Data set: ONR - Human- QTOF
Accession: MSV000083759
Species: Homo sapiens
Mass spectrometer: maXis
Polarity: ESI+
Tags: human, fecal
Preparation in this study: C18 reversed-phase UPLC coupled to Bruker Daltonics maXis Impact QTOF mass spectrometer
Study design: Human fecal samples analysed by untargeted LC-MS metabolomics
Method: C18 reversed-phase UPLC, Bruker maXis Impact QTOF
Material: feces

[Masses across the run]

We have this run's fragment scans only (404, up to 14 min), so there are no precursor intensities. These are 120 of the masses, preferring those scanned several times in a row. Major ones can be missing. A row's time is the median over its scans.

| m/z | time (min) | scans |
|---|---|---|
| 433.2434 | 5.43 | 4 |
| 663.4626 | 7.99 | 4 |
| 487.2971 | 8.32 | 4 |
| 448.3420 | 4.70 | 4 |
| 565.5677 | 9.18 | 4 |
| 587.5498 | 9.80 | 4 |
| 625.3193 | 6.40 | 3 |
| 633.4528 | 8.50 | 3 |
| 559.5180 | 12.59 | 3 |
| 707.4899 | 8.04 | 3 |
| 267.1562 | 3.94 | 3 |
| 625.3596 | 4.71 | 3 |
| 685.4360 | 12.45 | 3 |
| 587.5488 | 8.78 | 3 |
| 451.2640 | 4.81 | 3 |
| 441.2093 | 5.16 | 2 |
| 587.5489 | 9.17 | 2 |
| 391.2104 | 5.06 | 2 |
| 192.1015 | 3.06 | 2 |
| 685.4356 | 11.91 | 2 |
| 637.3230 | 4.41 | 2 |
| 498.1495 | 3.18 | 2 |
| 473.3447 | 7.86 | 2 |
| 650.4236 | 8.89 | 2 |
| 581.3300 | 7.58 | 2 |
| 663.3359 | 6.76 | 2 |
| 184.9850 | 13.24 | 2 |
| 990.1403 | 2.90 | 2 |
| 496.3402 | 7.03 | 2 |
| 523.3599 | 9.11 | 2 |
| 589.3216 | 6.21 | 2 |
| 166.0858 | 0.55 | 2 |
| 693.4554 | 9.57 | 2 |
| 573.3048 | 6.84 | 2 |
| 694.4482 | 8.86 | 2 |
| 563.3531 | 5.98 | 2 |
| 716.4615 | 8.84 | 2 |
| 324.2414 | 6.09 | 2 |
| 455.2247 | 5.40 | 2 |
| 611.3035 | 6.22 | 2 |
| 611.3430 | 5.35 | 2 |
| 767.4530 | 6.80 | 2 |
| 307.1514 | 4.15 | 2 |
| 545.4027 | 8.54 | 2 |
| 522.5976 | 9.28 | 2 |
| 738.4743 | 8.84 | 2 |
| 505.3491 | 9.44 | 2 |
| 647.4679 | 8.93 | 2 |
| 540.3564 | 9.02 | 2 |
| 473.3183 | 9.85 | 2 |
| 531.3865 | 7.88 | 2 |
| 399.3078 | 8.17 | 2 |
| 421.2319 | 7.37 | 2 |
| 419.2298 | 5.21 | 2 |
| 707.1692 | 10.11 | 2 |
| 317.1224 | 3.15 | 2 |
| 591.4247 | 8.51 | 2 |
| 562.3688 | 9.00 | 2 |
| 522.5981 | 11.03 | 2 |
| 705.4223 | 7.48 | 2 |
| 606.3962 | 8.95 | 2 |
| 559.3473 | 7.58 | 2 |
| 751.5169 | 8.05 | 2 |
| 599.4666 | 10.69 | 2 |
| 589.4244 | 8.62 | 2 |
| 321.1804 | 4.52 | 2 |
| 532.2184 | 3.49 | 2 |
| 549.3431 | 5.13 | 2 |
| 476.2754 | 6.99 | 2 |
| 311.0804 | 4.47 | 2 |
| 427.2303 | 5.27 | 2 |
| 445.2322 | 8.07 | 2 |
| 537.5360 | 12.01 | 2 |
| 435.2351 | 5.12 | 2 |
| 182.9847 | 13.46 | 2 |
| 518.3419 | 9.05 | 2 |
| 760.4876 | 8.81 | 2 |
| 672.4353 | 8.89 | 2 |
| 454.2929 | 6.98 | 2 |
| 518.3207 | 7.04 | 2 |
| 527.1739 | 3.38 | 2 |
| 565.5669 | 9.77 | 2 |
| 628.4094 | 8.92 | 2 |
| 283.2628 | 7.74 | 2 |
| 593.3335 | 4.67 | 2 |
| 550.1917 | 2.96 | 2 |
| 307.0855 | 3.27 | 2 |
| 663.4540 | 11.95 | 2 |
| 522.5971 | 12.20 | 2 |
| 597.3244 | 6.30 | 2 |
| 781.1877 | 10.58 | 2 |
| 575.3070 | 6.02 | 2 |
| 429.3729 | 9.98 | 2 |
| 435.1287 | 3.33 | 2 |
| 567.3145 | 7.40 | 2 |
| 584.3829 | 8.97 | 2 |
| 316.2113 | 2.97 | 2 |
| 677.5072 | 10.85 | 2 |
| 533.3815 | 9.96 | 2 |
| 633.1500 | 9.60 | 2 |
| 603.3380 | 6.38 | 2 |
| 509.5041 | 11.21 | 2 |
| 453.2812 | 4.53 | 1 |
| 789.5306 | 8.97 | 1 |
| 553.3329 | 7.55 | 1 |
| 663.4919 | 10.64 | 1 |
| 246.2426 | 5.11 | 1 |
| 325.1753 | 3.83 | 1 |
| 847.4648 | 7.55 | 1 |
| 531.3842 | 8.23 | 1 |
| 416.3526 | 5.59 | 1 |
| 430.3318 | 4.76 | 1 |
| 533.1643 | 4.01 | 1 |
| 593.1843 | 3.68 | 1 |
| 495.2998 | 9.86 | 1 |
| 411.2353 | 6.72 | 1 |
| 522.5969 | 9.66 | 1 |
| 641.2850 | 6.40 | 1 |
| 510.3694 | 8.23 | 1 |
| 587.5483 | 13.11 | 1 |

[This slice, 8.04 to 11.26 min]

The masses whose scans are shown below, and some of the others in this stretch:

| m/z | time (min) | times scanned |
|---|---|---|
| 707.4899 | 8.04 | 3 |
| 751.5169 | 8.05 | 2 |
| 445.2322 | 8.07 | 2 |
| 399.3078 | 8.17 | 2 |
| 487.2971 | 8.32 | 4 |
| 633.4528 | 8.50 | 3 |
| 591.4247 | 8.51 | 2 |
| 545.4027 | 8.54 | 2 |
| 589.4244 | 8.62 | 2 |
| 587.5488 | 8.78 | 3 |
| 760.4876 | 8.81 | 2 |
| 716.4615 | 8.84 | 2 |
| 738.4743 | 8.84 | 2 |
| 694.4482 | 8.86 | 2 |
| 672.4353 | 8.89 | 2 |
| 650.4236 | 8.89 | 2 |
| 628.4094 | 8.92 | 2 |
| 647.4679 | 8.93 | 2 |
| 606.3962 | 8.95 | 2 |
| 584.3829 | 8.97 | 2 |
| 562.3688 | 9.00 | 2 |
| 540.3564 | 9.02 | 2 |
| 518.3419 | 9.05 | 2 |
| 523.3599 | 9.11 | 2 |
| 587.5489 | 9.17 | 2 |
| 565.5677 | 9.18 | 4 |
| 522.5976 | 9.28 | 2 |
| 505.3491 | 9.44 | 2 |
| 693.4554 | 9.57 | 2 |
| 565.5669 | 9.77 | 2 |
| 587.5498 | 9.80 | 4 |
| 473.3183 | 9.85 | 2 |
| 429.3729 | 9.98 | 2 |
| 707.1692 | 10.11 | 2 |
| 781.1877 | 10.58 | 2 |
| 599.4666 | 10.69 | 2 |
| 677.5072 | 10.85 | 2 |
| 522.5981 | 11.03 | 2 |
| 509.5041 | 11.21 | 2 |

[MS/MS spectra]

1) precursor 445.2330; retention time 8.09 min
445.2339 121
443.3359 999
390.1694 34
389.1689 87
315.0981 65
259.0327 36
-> The ion is C20H39NaO7P+. This ion alone may not settle the call. Much of the strong signal is not assigned to this ion.

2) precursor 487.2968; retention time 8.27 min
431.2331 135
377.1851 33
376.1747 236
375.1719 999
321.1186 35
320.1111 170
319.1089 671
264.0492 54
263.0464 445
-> [M+H]+ of C29H43O4P; best candidate, uncertain: CC(C)(C)c1cc2c(c(C(C)(C)C)c1)OP(=O)(O)Oc1c(cc(C(C)(C)C)cc1C(C)(C)C)C2. (p = 0.53).
Ranked candidates for C29H43O4P [M+H]+:
CC(C)(C)c1cc2c(c(C(C)(C)C)c1)OP(=O)(O)Oc1c(cc(C(C)(C)C)cc1C(C)(C)C)C2, p=0.53
CC(C)(C)c1ccc2c(C(C)(C)C)c1Cc1c(C(C)(C)C)ccc(c1C(C)(C)C)OP(=O)(O)O2, p=0.04
COP1(=O)Oc2c(cc(C(C)(C)C)cc2C(C)(C)C)-c2cc(C(C)(C)C)cc(C(C)(C)C)c2O1, p=0.04
CC(C)(C)c1cc2c(c(C(C)(C)C)c1)Cc1c(cc(C(C)(C)C)cc1C(C)(C)C)OP(=O)(O)O2, p=0.04
none of these, p=0.35
Assigned peaks:
263.0464 = C13H12O4P+
319.1089 = C17H20O4P+
375.1719 = C21H28O4P+
431.2331 = C25H36O4P+

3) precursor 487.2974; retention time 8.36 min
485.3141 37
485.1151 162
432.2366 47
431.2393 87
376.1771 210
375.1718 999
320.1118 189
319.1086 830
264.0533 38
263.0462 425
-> [M+H]+ of C29H43O4P; best candidate, uncertain: CC(C)(C)c1cc2c(c(C(C)(C)C)c1)OP(=O)(O)Oc1c(cc(C(C)(C)C)cc1C(C)(C)C)C2. (p = 0.58).
Ranked candidates for C29H43O4P [M+H]+:
CC(C)(C)c1cc2c(c(C(C)(C)C)c1)OP(=O)(O)Oc1c(cc(C(C)(C)C)cc1C(C)(C)C)C2, p=0.58
none of these, p=0.42
Assigned peaks:
263.0462 = C13H12O4P+
319.1086 = C17H20O4P+
375.1718 = C21H28O4P+

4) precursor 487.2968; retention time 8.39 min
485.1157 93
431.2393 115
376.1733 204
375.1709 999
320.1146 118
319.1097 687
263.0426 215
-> [M+H]+ of C29H43O4P; best candidate, uncertain: CC(C)(C)c1cc2c(c(C(C)(C)C)c1)OP(=O)(O)Oc1c(cc(C(C)(C)C)cc1C(C)(C)C)C2. (p = 0.58).
Ranked candidates for C29H43O4P [M+H]+:
CC(C)(C)c1cc2c(c(C(C)(C)C)c1)OP(=O)(O)Oc1c(cc(C(C)(C)C)cc1C(C)(C)C)C2, p=0.58
none of these, p=0.42
Assigned peaks:
319.1097 = C17H20O4P+
375.1709 = C21H28O4P+

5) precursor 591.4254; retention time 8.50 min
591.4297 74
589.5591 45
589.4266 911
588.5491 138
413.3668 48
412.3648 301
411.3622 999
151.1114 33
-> Ion C35H59O7+, likely [M+H]+ of C35H58O7; structure open. Much of the strong signal is not assigned to this ion.

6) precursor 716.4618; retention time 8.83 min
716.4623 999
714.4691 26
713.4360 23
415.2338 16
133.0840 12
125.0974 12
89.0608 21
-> Best ion formula, uncertain: C34H70NO12S+. A better scan would help confirm this.

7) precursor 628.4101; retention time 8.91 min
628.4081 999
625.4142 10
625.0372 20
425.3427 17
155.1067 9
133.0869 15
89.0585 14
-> Best ion formula, uncertain: C30H62NO10S+.

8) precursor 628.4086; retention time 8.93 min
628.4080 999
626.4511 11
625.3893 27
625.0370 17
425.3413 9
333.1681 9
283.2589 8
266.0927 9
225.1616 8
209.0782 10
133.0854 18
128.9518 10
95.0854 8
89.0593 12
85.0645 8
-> Best ion formula, uncertain: C30H62NO10S+. A better scan would help confirm this.

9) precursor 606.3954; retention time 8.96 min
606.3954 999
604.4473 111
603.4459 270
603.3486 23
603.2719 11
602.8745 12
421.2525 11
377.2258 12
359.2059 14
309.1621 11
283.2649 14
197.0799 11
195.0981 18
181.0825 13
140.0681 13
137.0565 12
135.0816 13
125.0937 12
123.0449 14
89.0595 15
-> By mass alone: 123.0449 C7H7O2+, 89.0595 C4H9O2+.

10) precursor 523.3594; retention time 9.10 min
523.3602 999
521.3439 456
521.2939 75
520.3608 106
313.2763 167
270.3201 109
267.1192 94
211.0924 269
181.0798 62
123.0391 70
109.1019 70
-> Best ion formula, uncertain: C28H52NaO7+. A better scan would help confirm this.

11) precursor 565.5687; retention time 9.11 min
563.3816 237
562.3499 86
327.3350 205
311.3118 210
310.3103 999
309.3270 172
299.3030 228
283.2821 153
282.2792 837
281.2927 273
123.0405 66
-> Best ion formula, uncertain: C36H73N2O2+. This spectrum alone may not be enough to confirm it. (p = 0.81).
Ranked candidates for C36H72N2O2 [M+H]+:
N-[2-(hexadecanoylamino)ethyl]octadecanamide, CCCCCCCCCCCCCCCCCC(=O)NCCNC(=O)CCCCCCCCCCCCCCC, p=0.11
CCCCCCCCCCCCCCCC(=O)NCCN(CC)C(=O)CCCCCCCCCCCCCCC (in silico), p=0.05
none of these, p=0.84
Assigned peaks:
282.2792 = C18H36NO+
309.3270 = C20H41N2+
310.3103 = C20H40NO+
327.3350 = C20H43N2O+

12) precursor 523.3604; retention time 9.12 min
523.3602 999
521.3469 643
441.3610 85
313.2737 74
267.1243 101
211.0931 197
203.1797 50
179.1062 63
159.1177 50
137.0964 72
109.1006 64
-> Best ion formula, uncertain: C28H52NaO7+.

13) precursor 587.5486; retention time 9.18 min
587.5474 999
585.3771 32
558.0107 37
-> The ion is C36H72N2NaO2+. This ion alone may not settle the call.

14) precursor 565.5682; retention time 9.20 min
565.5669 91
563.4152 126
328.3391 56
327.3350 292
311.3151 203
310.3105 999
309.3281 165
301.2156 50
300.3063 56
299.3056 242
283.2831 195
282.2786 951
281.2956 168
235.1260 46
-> Likely N-[2-(hexadecanoylamino)ethyl]octadecanamide, CCCCCCCCCCCCCCCCCC(=O)NCCNC(=O)CCCCCCCCCCCCCCC or a close isomer (C36H72N2O2, [M+H]+). (p = 0.73).
Assigned peaks:
281.2956 = C18H37N2+
282.2786 = C18H36NO+
299.3056 = C18H39N2O+
309.3281 = C20H41N2+
310.3105 = C20H40NO+
327.3350 = C20H43N2O+
565.5669 = precursor

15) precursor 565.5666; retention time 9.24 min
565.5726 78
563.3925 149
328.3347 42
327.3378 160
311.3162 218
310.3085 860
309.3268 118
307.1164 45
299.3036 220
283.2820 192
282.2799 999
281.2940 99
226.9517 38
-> Likely N-[2-(hexadecanoylamino)ethyl]octadecanamide, CCCCCCCCCCCCCCCCCC(=O)NCCNC(=O)CCCCCCCCCCCCCCC or a close isomer (C36H72N2O2, [M+H]+). (p = 0.73).
Assigned peaks:
281.2940 = C18H37N2+
282.2799 = C18H36NO+
299.3036 = C18H39N2O+
309.3268 = C20H41N2+
310.3085 = C20H40NO+
327.3378 = C20H43N2O+
565.5726 = precursor

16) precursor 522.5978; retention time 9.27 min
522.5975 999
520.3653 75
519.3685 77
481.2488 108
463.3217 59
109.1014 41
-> Best ion formula, uncertain: C36H76N+.

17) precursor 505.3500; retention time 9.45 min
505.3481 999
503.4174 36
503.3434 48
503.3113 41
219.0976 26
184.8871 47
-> Best ion formula, uncertain: C30H49O6+. A better scan would help confirm this.

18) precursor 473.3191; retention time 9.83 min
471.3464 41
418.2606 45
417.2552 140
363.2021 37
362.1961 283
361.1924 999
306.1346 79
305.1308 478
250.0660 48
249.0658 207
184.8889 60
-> Ion C29H46O3P+, likely [M+H]+ of C29H45O3P; structure open. (p = 0.94).
Ranked candidates for C29H45O3P [M+H]+:
CC(C)(C)c1ccc(OP(C)(=O)Oc2ccc(C(C)(C)C)cc2C(C)(C)C)c(C(C)(C)C)c1, p=0.25
bis(2,4-ditert-butylphenyl) methyl phosphite, COP(Oc1ccc(C(C)(C)C)cc1C(C)(C)C)Oc1ccc(C(C)(C)C)cc1C(C)(C)C, p=0.14
Cc1cc(C(C)(C)C)c(OP(O)Oc2ccc(C(C)(C)C)cc2C(C)(C)C)c(C(C)(C)C)c1, p=0.11
none of these, p=0.50
Assigned peaks:
249.0658 = C13H14O3P+
305.1308 = C17H22O3P+
361.1924 = C21H30O3P+
417.2552 = C25H38O3P+

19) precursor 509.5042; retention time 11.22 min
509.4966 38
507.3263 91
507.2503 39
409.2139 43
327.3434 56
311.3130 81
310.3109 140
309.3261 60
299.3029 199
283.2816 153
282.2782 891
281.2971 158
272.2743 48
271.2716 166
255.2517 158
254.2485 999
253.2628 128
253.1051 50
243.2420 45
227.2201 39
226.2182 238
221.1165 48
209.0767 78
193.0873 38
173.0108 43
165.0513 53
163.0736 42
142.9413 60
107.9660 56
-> Ion C32H65N2O2+, likely [M+H]+ of C32H64N2O2; structure open. (p = 0.94). Class: Fatty Acyls.
Ranked candidates for C32H64N2O2 [M+H]+:
N-[2-(tetradecanoylamino)ethyl]hexadecanamide, CCCCCCCCCCCCCCCC(=O)NCCNC(=O)CCCCCCCCCCCCC, p=0.50
none of these, p=0.50
Assigned peaks:
226.2182 = C14H28NO+
243.2420 = C14H31N2O+
253.2628 = C16H33N2+
254.2485 = C16H32NO+
281.2971 = C18H37N2+
282.2782 = C18H36NO+
309.3261 = C20H41N2+
310.3109 = C20H40NO+

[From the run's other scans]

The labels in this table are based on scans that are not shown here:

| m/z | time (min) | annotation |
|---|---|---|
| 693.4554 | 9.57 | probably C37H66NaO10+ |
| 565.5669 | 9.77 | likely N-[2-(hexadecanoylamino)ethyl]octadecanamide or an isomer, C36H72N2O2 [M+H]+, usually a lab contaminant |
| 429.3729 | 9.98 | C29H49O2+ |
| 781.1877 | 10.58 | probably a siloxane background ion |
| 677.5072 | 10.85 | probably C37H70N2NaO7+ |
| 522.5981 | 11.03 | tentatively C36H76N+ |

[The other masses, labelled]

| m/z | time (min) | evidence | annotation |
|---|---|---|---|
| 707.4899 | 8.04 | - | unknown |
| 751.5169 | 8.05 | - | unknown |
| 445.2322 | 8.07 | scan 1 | probably C20H39NaO7P+ (the spectrum may be mixed) |
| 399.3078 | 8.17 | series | likely a PEG-type polymer or detergent, in a series with steps of C2H4O |
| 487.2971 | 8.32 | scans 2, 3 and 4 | tentatively CC(C)(C)c1cc2c(c(C(C)(C)C)c1)OP(=O)(O)Oc1c(cc(C(C)(C)C)cc1C(C)(C)C)C2, C29H43O4P [M+H]+, usually a lab contaminant |
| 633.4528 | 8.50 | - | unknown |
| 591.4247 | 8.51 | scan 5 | probably C35H58O7 [M+H]+ (the spectrum may be mixed) |
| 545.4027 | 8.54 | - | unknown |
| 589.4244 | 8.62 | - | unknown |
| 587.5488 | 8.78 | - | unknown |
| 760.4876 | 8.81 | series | likely a PEG-type polymer or detergent, in a series with steps of C2H4O |
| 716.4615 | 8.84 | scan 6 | tentatively C34H70NO12S+, in a PEG-type series, so probably a contaminant |
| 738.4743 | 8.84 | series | likely a PEG-type polymer or detergent, in a series with steps of C2H4O |
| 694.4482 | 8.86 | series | likely a PEG-type polymer or detergent, in a series with steps of C2H4O |
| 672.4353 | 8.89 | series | likely a PEG-type polymer or detergent, in a series with steps of C2H4O |
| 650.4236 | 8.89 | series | likely a PEG-type polymer or detergent, in a series with steps of C2H4O |
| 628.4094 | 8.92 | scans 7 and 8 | tentatively C30H62NO10S+, in a PEG-type series, so probably a contaminant |
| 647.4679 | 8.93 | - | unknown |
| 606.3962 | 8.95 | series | likely a PEG-type polymer or detergent, in a series with steps of C2H4O |
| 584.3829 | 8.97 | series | likely a PEG-type polymer or detergent, in a series with steps of C2H4O |
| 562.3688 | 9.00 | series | likely a PEG-type polymer or detergent, in a series with steps of C2H4O |
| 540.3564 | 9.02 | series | likely a PEG-type polymer or detergent, in a series with steps of C2H4O |
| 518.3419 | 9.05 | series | likely a PEG-type polymer or detergent, in a series with steps of C2H4O |
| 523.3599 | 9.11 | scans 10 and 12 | tentatively C28H52NaO7+ |
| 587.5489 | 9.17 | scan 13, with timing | probably [M+Na]+ of the molecule that gives 565.5677 (likely N-[2-(hexadecanoylamino)ethyl]octadecanamide or an isomer), usually a lab contaminant |
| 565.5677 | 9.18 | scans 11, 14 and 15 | likely N-[2-(hexadecanoylamino)ethyl]octadecanamide or an isomer, C36H72N2O2 [M+H]+, usually a lab contaminant |
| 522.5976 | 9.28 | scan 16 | tentatively C36H76N+ |
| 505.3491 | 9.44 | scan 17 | tentatively C30H49O6+ |
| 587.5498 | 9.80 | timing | probably [M+Na]+ of the molecule that gives 565.5669 (likely N-[2-(hexadecanoylamino)ethyl]octadecanamide or an isomer), usually a lab contaminant |
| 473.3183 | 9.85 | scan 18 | probably C29H45O3P [M+H]+ |
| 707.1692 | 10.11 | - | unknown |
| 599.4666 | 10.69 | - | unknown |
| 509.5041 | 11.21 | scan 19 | probably C32H64N2O2 [M+H]+ |

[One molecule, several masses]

- At 9.18 min, 2 masses probably come from one molecule, likely N-[2-(hexadecanoylamino)ethyl]octadecanamide or an isomer (C36H72N2O2), usually a lab contaminant: 565.5677 [M+H]+ and 587.5489 [M+Na]+.
- At 9.77 min, 2 masses probably come from one molecule, likely N-[2-(hexadecanoylamino)ethyl]octadecanamide or an isomer (C36H72N2O2), usually a lab contaminant: 565.5669 [M+H]+ and 587.5498 [M+Na]+.